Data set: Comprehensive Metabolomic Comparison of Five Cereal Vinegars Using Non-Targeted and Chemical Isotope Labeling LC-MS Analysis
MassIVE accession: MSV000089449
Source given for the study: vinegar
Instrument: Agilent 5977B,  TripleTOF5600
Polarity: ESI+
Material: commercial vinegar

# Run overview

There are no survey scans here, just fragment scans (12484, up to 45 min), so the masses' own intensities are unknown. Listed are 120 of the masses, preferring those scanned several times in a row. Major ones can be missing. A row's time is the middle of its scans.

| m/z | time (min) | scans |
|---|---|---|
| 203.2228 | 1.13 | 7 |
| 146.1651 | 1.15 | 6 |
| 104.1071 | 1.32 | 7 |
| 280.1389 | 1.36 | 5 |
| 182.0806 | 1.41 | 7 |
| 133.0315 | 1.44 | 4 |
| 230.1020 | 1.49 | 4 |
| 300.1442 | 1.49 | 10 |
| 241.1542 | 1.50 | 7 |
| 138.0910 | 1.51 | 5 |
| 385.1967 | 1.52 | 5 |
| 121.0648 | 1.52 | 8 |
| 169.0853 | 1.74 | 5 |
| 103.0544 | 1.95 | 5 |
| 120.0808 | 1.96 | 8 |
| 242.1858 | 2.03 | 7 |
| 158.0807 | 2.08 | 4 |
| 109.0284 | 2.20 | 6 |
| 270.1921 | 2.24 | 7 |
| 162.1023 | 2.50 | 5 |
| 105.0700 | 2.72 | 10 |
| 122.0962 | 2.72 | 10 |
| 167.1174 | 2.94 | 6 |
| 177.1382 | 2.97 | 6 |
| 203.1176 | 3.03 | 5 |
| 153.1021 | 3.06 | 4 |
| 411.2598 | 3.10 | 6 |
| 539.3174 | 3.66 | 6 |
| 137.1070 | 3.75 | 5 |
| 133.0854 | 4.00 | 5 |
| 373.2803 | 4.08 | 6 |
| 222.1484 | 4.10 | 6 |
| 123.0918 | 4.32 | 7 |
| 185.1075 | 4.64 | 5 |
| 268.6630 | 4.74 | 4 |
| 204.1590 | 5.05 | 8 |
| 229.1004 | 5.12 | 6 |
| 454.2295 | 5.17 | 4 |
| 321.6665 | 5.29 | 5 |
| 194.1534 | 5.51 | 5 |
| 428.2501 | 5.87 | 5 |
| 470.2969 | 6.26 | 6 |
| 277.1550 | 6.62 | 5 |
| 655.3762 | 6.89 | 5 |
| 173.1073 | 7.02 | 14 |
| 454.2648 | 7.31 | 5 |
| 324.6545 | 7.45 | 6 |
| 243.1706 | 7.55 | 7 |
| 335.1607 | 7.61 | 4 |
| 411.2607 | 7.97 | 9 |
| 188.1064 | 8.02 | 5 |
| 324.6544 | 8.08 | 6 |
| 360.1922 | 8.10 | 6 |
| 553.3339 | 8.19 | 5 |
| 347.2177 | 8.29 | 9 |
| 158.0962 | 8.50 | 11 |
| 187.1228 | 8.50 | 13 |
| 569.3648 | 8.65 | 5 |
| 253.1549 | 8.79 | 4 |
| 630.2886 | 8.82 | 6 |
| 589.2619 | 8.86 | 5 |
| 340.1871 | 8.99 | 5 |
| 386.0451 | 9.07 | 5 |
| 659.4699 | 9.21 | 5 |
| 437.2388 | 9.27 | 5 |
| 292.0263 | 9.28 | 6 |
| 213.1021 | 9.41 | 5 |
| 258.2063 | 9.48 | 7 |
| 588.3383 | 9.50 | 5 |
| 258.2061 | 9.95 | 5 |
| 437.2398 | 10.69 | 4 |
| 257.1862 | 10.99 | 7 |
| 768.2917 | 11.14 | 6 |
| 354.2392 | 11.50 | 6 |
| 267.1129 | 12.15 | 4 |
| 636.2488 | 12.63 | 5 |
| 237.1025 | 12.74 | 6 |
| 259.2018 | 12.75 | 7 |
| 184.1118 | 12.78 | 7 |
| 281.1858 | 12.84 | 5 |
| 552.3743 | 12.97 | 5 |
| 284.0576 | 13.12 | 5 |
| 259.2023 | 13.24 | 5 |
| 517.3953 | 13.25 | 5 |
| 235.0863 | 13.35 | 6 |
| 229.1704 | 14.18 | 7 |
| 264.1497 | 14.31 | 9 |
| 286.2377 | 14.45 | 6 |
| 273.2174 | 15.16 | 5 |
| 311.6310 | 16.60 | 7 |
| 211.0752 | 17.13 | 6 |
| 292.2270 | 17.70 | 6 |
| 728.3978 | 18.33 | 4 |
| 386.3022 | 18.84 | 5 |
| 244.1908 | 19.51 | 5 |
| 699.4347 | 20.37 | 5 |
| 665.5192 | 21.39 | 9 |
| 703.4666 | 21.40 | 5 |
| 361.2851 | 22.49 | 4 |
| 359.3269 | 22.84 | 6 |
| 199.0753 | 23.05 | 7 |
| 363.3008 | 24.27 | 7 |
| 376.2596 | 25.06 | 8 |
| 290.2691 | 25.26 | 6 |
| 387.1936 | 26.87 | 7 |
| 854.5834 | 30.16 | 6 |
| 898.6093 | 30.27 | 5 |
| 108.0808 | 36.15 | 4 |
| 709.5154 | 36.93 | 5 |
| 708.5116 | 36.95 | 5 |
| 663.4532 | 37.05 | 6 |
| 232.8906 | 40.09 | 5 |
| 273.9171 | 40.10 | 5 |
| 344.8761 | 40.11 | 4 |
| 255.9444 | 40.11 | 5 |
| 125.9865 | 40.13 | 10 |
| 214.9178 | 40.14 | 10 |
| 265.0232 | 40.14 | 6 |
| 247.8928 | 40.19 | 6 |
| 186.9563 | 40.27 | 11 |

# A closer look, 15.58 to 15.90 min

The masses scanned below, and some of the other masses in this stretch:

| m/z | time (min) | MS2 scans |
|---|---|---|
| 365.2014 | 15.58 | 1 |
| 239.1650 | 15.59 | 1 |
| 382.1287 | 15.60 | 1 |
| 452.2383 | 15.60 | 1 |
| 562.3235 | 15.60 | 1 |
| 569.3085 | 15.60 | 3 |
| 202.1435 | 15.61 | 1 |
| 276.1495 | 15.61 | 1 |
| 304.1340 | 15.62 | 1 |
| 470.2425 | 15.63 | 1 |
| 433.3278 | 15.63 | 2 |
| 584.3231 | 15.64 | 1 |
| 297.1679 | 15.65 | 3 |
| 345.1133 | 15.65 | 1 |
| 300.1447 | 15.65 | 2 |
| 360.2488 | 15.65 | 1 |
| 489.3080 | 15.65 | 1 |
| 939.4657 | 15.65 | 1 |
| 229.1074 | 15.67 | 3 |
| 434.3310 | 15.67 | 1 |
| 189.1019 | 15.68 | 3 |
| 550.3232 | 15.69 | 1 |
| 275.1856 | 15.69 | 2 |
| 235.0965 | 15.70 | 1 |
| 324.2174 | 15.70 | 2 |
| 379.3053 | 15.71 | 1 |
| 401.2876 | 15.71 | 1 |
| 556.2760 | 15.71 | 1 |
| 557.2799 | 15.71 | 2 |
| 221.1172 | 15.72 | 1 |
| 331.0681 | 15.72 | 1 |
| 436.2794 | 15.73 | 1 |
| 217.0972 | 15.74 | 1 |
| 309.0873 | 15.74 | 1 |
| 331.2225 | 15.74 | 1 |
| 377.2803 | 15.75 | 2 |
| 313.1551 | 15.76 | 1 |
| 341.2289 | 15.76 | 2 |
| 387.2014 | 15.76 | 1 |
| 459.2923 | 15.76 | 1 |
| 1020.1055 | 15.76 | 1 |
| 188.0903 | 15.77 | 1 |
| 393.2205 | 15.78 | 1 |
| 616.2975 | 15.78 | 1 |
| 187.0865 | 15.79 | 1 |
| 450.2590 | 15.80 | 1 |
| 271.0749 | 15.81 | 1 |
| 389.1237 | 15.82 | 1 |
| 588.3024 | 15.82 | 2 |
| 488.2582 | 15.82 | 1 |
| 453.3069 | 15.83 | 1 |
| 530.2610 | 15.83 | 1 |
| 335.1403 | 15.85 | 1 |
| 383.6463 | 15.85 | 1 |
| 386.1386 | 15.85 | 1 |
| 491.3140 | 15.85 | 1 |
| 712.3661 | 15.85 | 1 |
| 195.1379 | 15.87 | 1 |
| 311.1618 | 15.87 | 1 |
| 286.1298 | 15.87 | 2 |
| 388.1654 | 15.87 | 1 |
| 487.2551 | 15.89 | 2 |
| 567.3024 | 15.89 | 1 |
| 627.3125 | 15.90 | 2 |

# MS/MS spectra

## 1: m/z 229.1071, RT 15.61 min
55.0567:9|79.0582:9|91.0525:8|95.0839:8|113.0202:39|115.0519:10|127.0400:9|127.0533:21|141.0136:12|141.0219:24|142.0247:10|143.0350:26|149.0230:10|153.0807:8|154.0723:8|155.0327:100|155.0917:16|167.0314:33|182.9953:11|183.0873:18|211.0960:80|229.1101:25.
Losses from the precursor: H2O to 211.0960. Ion formula probably C11H17O5+.

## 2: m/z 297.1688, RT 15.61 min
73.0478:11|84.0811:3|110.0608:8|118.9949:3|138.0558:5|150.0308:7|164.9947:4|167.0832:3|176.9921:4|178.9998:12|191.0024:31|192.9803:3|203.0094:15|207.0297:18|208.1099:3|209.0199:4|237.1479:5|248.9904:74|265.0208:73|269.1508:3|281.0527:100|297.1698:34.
Likely siloxane background ion. (p = 0.95)

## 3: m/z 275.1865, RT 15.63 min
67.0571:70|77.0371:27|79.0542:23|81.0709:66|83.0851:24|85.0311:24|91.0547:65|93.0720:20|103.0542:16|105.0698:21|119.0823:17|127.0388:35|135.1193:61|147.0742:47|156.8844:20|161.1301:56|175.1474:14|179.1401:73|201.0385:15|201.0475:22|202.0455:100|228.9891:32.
Ion formula probably C14H27O5+. This spectrum alone may not be enough to confirm it. Much of the strong signal is not assigned to this ion.

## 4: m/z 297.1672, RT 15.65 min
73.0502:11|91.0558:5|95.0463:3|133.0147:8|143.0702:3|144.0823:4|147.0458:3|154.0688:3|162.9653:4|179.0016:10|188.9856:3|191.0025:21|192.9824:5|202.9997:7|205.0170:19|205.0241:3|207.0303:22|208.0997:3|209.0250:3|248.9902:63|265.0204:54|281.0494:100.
Likely siloxane background ion. (p = 0.95)

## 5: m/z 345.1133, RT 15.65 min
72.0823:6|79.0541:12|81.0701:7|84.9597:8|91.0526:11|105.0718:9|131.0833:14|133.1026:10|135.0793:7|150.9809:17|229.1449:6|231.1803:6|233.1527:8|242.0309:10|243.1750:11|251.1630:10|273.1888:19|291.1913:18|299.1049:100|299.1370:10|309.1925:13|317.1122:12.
Low-mass fragments fit 81.0701 C6H9+, 79.0541 C6H7+.

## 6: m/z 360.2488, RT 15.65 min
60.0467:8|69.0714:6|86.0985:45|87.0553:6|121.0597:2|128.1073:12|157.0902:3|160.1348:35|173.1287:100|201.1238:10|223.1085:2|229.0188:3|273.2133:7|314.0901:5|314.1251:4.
Ion formula probably C17H34N3O5+. This ion alone may not settle the call. (p = 0.79)

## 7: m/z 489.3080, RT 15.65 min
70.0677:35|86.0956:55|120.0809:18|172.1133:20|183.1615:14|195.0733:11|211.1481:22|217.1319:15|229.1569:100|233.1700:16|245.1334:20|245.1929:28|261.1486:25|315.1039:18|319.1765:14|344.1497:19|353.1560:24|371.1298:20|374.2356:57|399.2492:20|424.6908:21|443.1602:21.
The ion is C26H41N4O5+. (p = 0.91)

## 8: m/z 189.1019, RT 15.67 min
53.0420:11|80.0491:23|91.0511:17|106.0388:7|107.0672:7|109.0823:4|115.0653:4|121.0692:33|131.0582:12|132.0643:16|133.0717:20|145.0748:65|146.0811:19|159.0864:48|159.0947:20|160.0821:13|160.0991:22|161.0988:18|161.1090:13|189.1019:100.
C11H13N2O+; most likely C11H12N2O as [M+H]+. No structure assigned.

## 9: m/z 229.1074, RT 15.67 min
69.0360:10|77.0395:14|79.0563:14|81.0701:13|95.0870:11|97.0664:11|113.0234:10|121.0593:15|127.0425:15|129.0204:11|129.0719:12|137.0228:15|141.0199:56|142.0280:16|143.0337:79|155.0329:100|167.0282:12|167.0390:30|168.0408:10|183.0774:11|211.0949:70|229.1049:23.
Losses from the precursor: C5H8O4 to 97.0664. Ion formula probably C11H17O5+.

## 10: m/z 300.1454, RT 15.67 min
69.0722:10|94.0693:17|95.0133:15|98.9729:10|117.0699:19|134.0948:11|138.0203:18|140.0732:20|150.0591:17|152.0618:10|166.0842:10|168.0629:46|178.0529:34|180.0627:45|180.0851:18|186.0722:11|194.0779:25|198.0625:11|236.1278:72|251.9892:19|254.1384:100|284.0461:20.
Low-mass fragments fit 117.0699 C9H9+, 95.0133 C5H3O2+. Formula candidates: C14H22NO6+ 0.30.

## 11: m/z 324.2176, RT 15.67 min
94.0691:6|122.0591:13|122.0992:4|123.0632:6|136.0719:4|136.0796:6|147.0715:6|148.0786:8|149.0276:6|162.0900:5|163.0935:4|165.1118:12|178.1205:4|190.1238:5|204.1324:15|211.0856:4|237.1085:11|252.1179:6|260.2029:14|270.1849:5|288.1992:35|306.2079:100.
Losses from the precursor: H2O to 306.2079, CH2O2 + H2O to 260.2029. Ion formula probably C18H30NO4+. (p = 0.81)

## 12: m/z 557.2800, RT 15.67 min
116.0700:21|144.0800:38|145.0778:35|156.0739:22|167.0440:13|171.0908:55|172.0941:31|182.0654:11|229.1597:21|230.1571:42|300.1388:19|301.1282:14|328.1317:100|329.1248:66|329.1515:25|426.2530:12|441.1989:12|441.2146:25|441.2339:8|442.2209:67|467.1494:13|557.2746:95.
Low-mass fragments fit 116.0700 C5H10NO2+.

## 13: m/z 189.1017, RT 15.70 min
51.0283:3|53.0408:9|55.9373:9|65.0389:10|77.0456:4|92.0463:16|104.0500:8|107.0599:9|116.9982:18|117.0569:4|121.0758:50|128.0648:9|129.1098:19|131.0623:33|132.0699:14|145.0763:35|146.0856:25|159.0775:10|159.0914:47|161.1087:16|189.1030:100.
Losses from the precursor: CH2O to 159.0914. C11H13N2O+; most likely C11H12N2O as [M+H]+. No structure assigned.

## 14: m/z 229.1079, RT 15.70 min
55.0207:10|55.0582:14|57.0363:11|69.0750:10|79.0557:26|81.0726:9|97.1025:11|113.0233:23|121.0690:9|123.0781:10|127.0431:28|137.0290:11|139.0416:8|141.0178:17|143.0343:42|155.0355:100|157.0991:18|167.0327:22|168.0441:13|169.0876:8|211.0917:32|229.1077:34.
Ion formula probably C11H17O5+. A better scan would help confirm this. Much of the strong signal is not assigned to this ion.

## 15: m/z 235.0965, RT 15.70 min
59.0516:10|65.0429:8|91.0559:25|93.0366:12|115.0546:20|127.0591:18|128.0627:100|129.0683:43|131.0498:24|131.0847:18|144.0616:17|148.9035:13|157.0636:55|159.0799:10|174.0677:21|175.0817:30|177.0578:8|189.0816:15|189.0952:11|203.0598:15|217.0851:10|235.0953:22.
The ion is C13H15O4+. (p = 0.99)

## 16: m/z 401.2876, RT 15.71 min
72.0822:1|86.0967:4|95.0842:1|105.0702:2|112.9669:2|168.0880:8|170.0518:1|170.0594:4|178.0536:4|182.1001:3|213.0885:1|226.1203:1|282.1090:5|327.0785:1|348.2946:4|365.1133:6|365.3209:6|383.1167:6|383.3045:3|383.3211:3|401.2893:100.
Low-mass fragments fit 105.0702 C8H9+, 86.0967 C5H12N+. Possible markers: 86.0967 (leucine or isoleucine immonium).

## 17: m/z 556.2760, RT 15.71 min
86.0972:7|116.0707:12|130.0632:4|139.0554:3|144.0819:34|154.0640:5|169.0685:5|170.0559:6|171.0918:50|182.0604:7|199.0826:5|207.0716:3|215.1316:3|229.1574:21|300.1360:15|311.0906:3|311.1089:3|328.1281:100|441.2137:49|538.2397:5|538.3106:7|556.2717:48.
Low-mass fragments fit 144.0819 C10H10N+, 116.0707 C5H10NO2+, 86.0972 C5H12N+.

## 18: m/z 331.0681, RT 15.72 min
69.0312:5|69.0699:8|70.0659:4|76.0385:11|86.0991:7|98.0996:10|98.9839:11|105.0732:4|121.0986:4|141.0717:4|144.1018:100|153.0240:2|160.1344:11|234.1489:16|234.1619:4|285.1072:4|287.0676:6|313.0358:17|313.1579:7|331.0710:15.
The ion is C17H12N2NaO4+. This ion alone may not settle the call. Much of the strong signal is not assigned to this ion.

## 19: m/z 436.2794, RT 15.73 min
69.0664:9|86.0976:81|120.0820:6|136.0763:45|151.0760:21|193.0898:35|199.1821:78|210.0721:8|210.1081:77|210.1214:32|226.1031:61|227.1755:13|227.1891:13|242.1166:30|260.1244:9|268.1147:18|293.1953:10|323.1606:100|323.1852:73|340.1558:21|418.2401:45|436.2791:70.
Low-mass fragments fit 136.0763 C8H10NO+, 120.0820 C8H10N+, 86.0976 C5H12N+. Possible markers: 136.0763 (tyrosine immonium), 86.0976 (leucine or isoleucine immonium).

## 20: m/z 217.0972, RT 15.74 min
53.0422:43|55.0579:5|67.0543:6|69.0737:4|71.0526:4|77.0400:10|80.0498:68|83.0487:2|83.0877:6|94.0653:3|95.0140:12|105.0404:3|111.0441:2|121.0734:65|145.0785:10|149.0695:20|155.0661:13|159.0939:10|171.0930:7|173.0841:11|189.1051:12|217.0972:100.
Low-mass fragments fit 95.0140 C5H3O2+, 80.0498 C5H6N+, 67.0543 C5H7+.

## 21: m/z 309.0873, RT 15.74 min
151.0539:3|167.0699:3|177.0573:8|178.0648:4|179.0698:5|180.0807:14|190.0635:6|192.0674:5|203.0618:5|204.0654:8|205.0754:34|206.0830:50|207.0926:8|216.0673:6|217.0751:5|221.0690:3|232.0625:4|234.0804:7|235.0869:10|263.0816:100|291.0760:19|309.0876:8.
Losses from the precursor: H2O to 291.0760, CH2O2 to 263.0816, C2H2O3 to 235.0869. [M+H]+ of C17H12N2O4; best candidate, uncertain: Flazin, O=C(O)c1cc2c([nH]c3ccccc32)c(-c2ccc(CO)o2)n1. (p = 0.52).
Chance of each structure for C17H12N2O4 [M+H]+: Flazin, O=C(O)c1cc2c([nH]c3ccccc32)c(-c2ccc(CO)o2)n1: 0.52; O=C1c2ncccc2-c2[nH]c(=O)c3cc(CO)c(CO)cc3c21: 0.03; not listed: 0.45

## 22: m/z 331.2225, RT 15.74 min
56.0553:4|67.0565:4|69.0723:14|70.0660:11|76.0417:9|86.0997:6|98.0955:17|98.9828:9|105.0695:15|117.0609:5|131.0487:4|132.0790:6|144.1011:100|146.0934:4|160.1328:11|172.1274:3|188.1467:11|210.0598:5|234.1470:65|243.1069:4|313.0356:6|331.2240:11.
Ion formula probably C16H31N2O5+. (p = 0.69) Class: Carboxylic acids and derivatives.

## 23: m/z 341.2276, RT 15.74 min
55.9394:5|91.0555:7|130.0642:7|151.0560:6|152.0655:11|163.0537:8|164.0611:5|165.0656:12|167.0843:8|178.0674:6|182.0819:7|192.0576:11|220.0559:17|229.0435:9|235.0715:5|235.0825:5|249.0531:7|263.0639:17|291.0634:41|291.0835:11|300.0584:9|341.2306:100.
Low-mass fragments fit 91.0555 C7H7+. Possible markers: 91.0555 (benzyl or tropylium).

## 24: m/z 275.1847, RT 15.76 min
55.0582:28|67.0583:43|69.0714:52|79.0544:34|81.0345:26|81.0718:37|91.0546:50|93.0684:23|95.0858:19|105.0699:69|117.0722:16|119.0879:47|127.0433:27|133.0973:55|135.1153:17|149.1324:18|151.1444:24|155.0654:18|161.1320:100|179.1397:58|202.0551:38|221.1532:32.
Losses from the precursor: 3 H2O to 221.1532. Ion formula probably C14H27O5+. Much of the strong signal is not assigned to this ion.

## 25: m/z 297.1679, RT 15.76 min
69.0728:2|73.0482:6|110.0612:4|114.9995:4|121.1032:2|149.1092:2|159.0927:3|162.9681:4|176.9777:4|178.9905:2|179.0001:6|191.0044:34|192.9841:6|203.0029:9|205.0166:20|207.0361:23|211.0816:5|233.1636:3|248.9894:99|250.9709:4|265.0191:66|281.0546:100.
Likely siloxane background ion. (p = 0.95)

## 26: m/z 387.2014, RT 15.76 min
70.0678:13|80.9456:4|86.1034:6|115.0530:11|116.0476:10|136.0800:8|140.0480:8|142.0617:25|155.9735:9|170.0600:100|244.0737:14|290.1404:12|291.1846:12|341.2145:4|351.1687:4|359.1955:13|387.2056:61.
Formula candidates: C20H27N4O4+ 0.11.

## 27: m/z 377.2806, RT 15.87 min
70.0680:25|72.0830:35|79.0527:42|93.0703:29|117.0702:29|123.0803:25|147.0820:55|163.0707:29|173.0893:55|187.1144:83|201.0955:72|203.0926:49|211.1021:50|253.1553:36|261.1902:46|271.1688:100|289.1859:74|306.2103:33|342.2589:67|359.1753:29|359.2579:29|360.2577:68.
Low-mass fragments fit 117.0702 C9H9+, 93.0703 C7H9+.

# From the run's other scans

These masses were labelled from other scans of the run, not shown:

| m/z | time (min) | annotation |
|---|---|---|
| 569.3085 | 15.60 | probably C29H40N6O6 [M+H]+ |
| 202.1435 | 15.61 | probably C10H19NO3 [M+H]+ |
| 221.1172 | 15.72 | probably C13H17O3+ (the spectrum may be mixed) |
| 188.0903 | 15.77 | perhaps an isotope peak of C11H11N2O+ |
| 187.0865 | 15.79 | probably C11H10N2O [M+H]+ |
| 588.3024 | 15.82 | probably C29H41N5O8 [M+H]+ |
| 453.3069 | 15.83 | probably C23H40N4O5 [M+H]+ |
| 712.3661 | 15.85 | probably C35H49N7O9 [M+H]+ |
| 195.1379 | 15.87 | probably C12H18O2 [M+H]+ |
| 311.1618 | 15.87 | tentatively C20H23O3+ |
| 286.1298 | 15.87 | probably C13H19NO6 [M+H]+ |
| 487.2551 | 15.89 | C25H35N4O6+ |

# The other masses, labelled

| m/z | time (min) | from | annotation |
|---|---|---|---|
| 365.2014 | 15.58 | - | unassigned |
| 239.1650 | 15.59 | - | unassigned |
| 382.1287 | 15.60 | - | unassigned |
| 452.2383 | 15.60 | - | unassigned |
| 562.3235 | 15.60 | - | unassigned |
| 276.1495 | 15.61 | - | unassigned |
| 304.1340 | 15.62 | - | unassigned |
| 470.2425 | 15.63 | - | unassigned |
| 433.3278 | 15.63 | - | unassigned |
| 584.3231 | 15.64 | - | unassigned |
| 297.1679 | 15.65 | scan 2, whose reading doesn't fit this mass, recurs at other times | unassigned (perhaps background, or a peak's tail) |
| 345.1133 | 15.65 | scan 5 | unassigned |
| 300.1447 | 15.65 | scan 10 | unassigned |
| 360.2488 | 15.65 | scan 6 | tentatively C17H34N3O5+ |
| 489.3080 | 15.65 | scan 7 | C26H41N4O5+ |
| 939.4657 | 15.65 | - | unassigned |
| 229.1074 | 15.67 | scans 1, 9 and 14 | tentatively C11H17O5+ |
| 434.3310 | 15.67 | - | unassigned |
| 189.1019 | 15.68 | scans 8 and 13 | probably C11H12N2O [M+H]+ |
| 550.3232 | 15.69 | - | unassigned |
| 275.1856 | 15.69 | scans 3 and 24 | tentatively C14H27O5+ (the spectrum may be mixed) |
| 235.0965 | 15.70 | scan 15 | C13H15O4+ |
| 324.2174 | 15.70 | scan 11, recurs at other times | tentatively C18H30NO4+ (perhaps background, or a peak's tail) |
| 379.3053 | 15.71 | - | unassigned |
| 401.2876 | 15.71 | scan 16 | unassigned |
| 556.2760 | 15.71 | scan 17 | unassigned |
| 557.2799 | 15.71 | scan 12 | unassigned |
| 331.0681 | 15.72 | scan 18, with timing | probably [M+Na]+ of the molecule that gives 309.0873 (tentatively Flazin) |
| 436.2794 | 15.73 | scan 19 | unassigned |
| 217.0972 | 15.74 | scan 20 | unassigned |
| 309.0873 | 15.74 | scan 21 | tentatively Flazin, C17H12N2O4 [M+H]+ |
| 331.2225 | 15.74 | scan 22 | tentatively C16H31N2O5+ |
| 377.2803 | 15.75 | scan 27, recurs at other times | unassigned (perhaps background, or a peak's tail) |
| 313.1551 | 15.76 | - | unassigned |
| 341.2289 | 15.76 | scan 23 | unassigned |
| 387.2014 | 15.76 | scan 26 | unassigned |
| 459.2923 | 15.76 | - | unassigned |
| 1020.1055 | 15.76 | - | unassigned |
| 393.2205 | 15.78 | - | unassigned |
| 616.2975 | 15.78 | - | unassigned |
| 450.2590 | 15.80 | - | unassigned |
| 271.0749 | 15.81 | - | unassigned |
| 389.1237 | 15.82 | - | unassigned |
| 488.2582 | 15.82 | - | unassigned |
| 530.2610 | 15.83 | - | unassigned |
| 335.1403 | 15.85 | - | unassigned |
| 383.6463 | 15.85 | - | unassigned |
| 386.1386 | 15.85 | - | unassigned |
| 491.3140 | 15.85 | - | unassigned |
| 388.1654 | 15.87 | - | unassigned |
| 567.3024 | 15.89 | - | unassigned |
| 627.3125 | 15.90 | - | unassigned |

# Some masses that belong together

- At 15.74 min, 2 masses probably come from one molecule, tentatively Flazin (C17H12N2O4): 309.0873 [M+H]+ and 331.0681 [M+Na]+.